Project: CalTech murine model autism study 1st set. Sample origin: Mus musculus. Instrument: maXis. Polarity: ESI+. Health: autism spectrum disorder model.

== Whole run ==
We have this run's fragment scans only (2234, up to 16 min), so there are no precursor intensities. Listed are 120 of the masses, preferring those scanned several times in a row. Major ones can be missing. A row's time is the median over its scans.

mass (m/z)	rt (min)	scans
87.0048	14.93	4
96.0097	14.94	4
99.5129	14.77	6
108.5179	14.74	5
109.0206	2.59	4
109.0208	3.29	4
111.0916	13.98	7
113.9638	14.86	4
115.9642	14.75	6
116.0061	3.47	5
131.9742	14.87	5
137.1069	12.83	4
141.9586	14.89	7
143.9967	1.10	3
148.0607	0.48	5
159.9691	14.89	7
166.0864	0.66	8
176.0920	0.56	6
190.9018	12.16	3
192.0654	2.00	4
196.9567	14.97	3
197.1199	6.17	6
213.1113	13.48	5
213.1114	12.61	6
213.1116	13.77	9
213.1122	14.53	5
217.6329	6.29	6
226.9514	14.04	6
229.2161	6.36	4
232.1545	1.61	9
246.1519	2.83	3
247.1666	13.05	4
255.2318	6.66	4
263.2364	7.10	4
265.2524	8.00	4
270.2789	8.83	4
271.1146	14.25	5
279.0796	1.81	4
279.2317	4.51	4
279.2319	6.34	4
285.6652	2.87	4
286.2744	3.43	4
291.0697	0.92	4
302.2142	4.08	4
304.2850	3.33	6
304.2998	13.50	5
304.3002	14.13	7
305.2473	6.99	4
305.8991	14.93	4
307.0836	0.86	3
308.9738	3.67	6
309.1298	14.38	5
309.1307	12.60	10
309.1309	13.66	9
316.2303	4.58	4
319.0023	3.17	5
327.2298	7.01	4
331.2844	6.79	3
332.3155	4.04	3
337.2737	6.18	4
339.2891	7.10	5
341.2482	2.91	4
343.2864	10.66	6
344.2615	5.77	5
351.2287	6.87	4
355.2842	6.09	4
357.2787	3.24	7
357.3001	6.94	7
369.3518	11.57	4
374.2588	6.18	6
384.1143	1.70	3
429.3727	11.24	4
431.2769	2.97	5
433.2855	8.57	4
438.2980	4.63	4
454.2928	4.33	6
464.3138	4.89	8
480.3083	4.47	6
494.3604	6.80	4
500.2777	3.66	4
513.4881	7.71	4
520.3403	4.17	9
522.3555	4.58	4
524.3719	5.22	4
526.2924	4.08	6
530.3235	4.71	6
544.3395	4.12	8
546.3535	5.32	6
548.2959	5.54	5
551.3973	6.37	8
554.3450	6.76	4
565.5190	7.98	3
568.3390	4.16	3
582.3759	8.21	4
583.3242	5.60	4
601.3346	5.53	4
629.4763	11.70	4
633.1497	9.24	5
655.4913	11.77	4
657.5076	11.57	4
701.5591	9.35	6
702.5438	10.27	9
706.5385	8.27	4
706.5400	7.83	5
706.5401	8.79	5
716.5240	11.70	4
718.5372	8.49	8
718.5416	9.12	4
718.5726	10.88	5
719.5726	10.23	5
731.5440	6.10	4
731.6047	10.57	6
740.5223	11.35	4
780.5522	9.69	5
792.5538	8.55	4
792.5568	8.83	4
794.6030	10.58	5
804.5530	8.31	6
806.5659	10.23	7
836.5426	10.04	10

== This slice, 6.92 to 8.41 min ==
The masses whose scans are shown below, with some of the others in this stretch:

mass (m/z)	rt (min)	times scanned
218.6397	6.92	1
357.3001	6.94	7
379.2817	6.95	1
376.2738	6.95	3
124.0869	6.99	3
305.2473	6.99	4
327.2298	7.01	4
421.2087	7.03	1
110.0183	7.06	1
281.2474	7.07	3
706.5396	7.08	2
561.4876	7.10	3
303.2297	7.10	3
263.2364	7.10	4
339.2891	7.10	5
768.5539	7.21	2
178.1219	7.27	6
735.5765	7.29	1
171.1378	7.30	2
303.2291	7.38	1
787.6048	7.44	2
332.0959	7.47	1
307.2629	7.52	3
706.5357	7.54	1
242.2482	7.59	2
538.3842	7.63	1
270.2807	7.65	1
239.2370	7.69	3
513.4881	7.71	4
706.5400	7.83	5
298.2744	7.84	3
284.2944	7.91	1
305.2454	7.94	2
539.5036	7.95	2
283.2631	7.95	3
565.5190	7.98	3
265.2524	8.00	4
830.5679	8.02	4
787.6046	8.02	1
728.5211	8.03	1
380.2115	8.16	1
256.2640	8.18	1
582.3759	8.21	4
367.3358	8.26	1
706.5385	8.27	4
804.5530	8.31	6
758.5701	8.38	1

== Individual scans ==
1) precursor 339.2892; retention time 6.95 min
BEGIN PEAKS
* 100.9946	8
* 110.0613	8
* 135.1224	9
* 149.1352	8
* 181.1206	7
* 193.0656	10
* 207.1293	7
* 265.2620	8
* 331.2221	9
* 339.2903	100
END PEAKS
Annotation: The ion is C21H39O3+. This scan alone may not settle the call.

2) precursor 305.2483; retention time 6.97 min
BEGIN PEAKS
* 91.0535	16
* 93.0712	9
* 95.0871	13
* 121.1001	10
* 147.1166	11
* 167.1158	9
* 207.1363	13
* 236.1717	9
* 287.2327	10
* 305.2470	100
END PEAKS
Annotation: Tentative composition C20H33O2+.

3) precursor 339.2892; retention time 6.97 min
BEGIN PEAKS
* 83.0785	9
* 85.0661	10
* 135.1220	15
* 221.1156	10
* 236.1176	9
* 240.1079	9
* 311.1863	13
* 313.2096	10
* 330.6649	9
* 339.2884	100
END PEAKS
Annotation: The ion is C21H39O3+. This scan alone may not settle the call.

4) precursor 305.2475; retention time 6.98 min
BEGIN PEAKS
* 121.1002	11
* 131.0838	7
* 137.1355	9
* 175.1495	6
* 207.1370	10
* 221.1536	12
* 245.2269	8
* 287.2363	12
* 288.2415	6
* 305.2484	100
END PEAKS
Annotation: The ion is C20H33O2+.

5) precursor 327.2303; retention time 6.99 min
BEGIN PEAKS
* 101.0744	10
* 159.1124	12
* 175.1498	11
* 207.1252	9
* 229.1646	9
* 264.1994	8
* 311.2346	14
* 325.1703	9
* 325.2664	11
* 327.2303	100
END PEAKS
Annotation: Tentative composition C20H32NaO2+. Another ion of the same compound would help confirm this.

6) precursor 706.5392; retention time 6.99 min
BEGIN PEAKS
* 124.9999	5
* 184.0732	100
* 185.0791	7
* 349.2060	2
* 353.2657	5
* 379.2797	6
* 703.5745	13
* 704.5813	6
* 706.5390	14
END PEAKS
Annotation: Fragments are those of a phosphatidylcholine. Mass fits PC 30:0, C38H76NO8P, as [M+H]+.
Annotated peaks: m/z 706.5390 precursor; m/z 184.0732 C5H15NO4P+; m/z 124.9999 C2H6O4P+

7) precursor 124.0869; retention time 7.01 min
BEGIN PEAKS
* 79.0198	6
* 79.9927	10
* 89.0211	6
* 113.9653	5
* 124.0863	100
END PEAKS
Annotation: Tentative composition C6H10N3+. This scan alone may not settle the call.

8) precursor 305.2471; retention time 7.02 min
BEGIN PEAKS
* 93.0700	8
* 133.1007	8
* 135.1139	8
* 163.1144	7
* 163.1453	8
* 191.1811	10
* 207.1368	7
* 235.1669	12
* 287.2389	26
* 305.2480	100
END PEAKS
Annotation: The ion is C20H33O2+.

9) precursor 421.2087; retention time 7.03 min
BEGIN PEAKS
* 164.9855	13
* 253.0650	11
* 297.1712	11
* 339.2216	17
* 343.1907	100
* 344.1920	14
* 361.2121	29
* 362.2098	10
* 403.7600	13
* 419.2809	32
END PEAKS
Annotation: Tentative composition C23H30N2NaO4+.
Annotated peaks: m/z 362.2098 C22H29NNaO2+; m/z 343.1907 C21H27O4+; m/z 339.2216 C22H29NO2+•

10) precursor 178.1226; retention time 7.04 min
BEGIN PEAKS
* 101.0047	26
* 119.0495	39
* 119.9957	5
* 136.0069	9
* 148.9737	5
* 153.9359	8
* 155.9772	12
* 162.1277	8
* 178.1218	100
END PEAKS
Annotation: Tentative composition C11H16NO+.

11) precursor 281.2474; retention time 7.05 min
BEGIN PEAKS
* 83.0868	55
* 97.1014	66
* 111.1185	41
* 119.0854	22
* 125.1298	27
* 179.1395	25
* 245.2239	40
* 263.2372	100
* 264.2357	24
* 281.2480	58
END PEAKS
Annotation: The ion is C18H33O2+. This scan alone may not settle the call.

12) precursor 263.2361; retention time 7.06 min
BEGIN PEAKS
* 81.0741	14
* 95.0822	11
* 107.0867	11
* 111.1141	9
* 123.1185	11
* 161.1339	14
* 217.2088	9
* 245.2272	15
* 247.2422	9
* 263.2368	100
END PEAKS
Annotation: The ion is C18H31O+. Possibly formed in the source.

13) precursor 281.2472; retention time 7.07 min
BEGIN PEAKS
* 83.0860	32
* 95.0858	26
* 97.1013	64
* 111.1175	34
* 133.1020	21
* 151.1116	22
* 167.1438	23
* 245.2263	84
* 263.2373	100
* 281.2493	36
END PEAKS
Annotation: The ion is C18H33O2+. Class: Fatty Acyls.
Annotated peaks: m/z 281.2493 precursor; m/z 263.2373 C18H31O+; m/z 245.2263 C18H29+; m/z 167.1438 C11H19O+; m/z 151.1116 C10H15O+; m/z 133.1020 C10H13+; m/z 111.1175 C8H15+; m/z 97.1013 C7H13+; m/z 95.0858 C7H11+; m/z 83.0860 C6H11+

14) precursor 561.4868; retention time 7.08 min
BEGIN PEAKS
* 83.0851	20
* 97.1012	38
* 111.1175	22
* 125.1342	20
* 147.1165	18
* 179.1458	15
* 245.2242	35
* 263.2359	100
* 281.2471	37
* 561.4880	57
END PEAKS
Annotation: The ion is C36H65O4+. Class: Fatty Acyls.
Annotated peaks: m/z 561.4880 precursor; m/z 281.2471 C18H33O2+; m/z 263.2359 C18H31O+; m/z 147.1165 C11H15+; m/z 111.1175 C8H15+; m/z 97.1012 C7H13+; m/z 83.0851 C6H11+

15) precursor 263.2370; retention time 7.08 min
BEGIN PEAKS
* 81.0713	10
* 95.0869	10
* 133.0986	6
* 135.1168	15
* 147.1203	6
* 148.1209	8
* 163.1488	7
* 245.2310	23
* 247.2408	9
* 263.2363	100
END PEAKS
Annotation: The ion is C18H31O+. Possibly formed in the source.

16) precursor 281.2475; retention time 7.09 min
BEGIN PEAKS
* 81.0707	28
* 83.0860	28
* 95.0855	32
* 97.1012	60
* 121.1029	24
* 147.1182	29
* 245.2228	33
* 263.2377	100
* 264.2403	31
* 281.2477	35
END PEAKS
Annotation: The ion is C18H33O2+. This scan alone may not settle the call.
Annotated peaks: m/z 281.2477 precursor; m/z 263.2377 C18H31O+; m/z 97.1012 C7H13+; m/z 95.0855 C7H11+; m/z 83.0860 C6H11+; m/z 81.0707 C6H9+

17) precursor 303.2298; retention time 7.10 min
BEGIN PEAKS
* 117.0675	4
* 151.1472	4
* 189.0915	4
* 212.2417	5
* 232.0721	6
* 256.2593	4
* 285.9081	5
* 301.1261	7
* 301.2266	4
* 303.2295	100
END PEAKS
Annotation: The ion is C18H32NaO2+. Another ion of the same compound would help confirm this.

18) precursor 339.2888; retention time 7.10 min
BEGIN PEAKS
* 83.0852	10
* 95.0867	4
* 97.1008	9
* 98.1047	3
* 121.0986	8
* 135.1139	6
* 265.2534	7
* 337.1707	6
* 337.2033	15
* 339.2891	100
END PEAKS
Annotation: The ion is C21H39O3+.

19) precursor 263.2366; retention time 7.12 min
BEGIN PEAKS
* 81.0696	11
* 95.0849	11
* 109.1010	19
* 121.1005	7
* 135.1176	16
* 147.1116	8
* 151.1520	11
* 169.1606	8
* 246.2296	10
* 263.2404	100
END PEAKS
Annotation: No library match. Ranked ion formulas (unconfirmed): C18H31O+, score 0.86. Assuming C18H31O+: peaks explained: 135.1176 C10H15+, 121.1005 C9H13+, 109.1010 C8H13+, 95.0849 C7H11+, 81.0696 C6H9+.

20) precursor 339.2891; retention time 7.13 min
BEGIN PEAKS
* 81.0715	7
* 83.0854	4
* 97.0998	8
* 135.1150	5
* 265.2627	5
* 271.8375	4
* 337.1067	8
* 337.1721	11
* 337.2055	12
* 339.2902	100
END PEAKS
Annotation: Tentative composition C21H39O3+.

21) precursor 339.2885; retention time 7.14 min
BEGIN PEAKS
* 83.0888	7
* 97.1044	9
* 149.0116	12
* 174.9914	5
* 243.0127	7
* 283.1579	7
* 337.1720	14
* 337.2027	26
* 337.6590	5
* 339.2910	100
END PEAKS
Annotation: The ion is C21H39O3+. This scan alone may not settle the call.

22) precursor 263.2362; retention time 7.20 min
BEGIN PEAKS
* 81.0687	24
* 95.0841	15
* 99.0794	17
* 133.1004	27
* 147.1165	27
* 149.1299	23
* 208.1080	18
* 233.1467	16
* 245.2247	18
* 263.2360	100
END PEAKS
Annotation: Tentative composition C18H31O+.

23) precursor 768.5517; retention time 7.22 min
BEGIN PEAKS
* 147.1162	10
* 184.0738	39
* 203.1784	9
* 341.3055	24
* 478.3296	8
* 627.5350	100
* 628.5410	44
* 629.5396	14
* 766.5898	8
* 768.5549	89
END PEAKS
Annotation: The ion is C43H79NO8P+. Class: Glycerophospholipids.
Annotated peaks: m/z 768.5549 precursor; m/z 627.5350 C41H71O4+; m/z 478.3296 C24H49NO6P+; m/z 341.3055 C21H41O3+; m/z 184.0738 C5H15NO4P+; m/z 147.1162 C11H15+

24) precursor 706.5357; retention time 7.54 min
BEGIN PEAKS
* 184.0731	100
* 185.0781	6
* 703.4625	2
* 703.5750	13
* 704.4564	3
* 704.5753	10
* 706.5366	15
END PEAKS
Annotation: Lipid: PC 30:0 (C38H76NO8P, [M+H]+).
Annotated peaks: m/z 706.5366 precursor; m/z 184.0731 C5H15NO4P+

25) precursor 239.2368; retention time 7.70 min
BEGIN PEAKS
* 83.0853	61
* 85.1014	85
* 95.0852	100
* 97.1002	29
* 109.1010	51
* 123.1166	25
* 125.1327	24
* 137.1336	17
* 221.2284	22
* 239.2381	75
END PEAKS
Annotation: The ion is C16H31O+. Class: Fatty Acyls. Possibly formed in the source.
Annotated peaks: m/z 239.2381 precursor; m/z 137.1336 C10H17+; m/z 125.1327 C9H17+; m/z 123.1166 C9H15+; m/z 109.1010 C8H13+; m/z 95.0852 C7H11+; m/z 85.1014 C6H13+; m/z 83.0853 C6H11+

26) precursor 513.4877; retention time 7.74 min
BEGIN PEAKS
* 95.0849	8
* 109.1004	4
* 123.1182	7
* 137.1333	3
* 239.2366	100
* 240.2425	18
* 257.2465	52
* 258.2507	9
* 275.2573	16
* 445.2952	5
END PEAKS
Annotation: The ion is C32H65O4+. Class: Fatty Acyls.
Annotated peaks: m/z 275.2573 C16H35O3+; m/z 257.2465 C16H33O2+; m/z 239.2366 C16H31O+; m/z 95.0849 C7H11+

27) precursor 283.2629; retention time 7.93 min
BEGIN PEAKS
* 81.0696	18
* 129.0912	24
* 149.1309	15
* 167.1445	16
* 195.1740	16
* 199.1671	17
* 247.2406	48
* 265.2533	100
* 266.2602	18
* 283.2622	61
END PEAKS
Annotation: The ion is C18H35O2+.
Annotated peaks: m/z 283.2622 precursor; m/z 265.2533 C18H33O+; m/z 195.1740 C13H23O+; m/z 129.0912 C7H13O2+; m/z 81.0696 C6H9+

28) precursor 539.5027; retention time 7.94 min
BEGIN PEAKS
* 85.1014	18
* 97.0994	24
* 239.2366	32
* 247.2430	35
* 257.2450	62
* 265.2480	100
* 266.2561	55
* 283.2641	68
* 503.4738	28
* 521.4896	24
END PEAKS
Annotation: The ion is C34H67O4+. This scan alone may not settle the call.

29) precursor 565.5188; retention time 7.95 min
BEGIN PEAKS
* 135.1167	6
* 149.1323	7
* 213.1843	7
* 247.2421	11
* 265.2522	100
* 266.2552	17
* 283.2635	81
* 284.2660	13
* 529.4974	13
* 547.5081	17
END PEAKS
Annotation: The ion is C36H69O4+. Class: Fatty Acyls.
Annotated peaks: m/z 547.5081 C36H67O3+; m/z 529.4974 C36H65O2+; m/z 283.2635 C18H35O2+; m/z 265.2522 C18H33O+; m/z 247.2421 C18H31+; m/z 213.1843 C13H25O2+; m/z 149.1323 C11H17+; m/z 135.1167 C10H15+

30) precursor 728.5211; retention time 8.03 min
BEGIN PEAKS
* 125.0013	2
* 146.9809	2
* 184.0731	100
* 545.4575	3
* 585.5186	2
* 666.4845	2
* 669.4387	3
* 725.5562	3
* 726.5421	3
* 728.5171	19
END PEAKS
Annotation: Lipid PC 32:3 (C40H74NO8P, [M+H]+); chains and positions are not fixed.
Annotated peaks: m/z 728.5171 precursor; m/z 184.0731 C5H15NO4P+

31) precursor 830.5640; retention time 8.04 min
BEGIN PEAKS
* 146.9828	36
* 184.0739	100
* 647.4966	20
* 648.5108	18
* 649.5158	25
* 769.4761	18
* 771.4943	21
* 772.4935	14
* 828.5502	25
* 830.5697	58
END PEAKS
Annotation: Tentative composition C46H82NNaO8P+.
Annotated peaks: m/z 830.5697 precursor; m/z 772.4935 C42H72NNaO8P+; m/z 771.4943 C43H73NaO8P+; m/z 146.9828 C2H5NaO4P+

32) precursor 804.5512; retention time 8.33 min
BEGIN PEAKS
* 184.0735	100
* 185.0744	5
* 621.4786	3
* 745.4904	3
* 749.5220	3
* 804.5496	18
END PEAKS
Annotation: Fragments are those of a phosphatidylcholine. Mass fits PC 38:7, C46H78NO8P, as [M+H]+.
Annotated peaks: m/z 804.5496 precursor; m/z 184.0735 C5H15NO4P+

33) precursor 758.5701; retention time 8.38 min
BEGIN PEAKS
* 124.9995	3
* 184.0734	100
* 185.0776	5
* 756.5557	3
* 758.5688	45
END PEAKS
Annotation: Level 3: PC 34:2 | C42H80NO8P | [M+H]+. Sum composition; the individual chains are not resolved.
Annotated peaks: m/z 758.5688 precursor; m/z 184.0734 C5H15NO4P+

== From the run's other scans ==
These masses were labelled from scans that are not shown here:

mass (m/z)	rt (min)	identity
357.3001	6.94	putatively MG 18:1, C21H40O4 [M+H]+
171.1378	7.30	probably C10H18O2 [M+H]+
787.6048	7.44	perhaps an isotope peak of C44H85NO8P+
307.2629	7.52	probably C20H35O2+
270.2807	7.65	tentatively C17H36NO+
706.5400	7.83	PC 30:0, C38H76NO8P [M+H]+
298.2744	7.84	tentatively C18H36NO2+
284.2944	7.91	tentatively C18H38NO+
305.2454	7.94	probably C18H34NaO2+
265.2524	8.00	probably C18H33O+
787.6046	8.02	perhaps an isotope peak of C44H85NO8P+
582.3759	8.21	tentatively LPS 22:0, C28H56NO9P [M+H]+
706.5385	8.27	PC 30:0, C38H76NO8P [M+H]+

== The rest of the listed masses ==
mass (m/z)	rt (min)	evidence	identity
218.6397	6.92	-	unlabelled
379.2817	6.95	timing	probably [M+Na]+ of the molecule that gives 357.3001 (putatively MG 18:1)
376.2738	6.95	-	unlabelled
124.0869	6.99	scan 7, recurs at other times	tentatively C6H10N3+ (perhaps background, or a peak's tail)
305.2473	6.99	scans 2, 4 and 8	tentatively C20H33O2+
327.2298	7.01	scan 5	tentatively C20H32NaO2+
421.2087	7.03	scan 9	tentatively C23H30N2NaO4+
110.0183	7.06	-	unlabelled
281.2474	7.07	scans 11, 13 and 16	probably C18H33O2+
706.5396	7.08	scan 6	PC 30:0, C38H76NO8P [M+H]+
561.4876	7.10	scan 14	C36H65O4+
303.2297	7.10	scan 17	probably C18H32NaO2+
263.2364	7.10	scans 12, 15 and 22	probably C18H31O+
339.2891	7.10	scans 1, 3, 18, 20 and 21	probably C21H39O3+
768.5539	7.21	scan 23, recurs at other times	C43H79NO8P+ (perhaps background, or a peak's tail)
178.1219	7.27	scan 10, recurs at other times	tentatively C11H16NO+ (perhaps background, or a peak's tail)
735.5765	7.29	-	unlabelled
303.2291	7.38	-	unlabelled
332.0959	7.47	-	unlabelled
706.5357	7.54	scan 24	PC 30:0, C38H76NO8P [M+H]+
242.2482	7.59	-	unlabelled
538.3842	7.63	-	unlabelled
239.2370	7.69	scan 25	C16H31O+
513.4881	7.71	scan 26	C32H65O4+
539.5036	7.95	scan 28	probably C34H67O4+
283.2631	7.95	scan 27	C18H35O2+
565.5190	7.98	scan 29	C36H69O4+
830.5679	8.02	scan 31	tentatively C46H82NNaO8P+
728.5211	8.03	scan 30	PC 32:3, C40H74NO8P [M+H]+
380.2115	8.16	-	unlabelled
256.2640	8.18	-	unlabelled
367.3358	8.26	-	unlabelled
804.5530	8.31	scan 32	PC 38:7, C46H78NO8P [M+H]+
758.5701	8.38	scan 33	PC 34:2, C42H80NO8P [M+H]+

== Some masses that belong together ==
- At 6.94 min, 2 masses probably come from one molecule, putatively MG 18:1 (C21H40O4): 357.3001 [M+H]+ and 379.2817 [M+Na]+.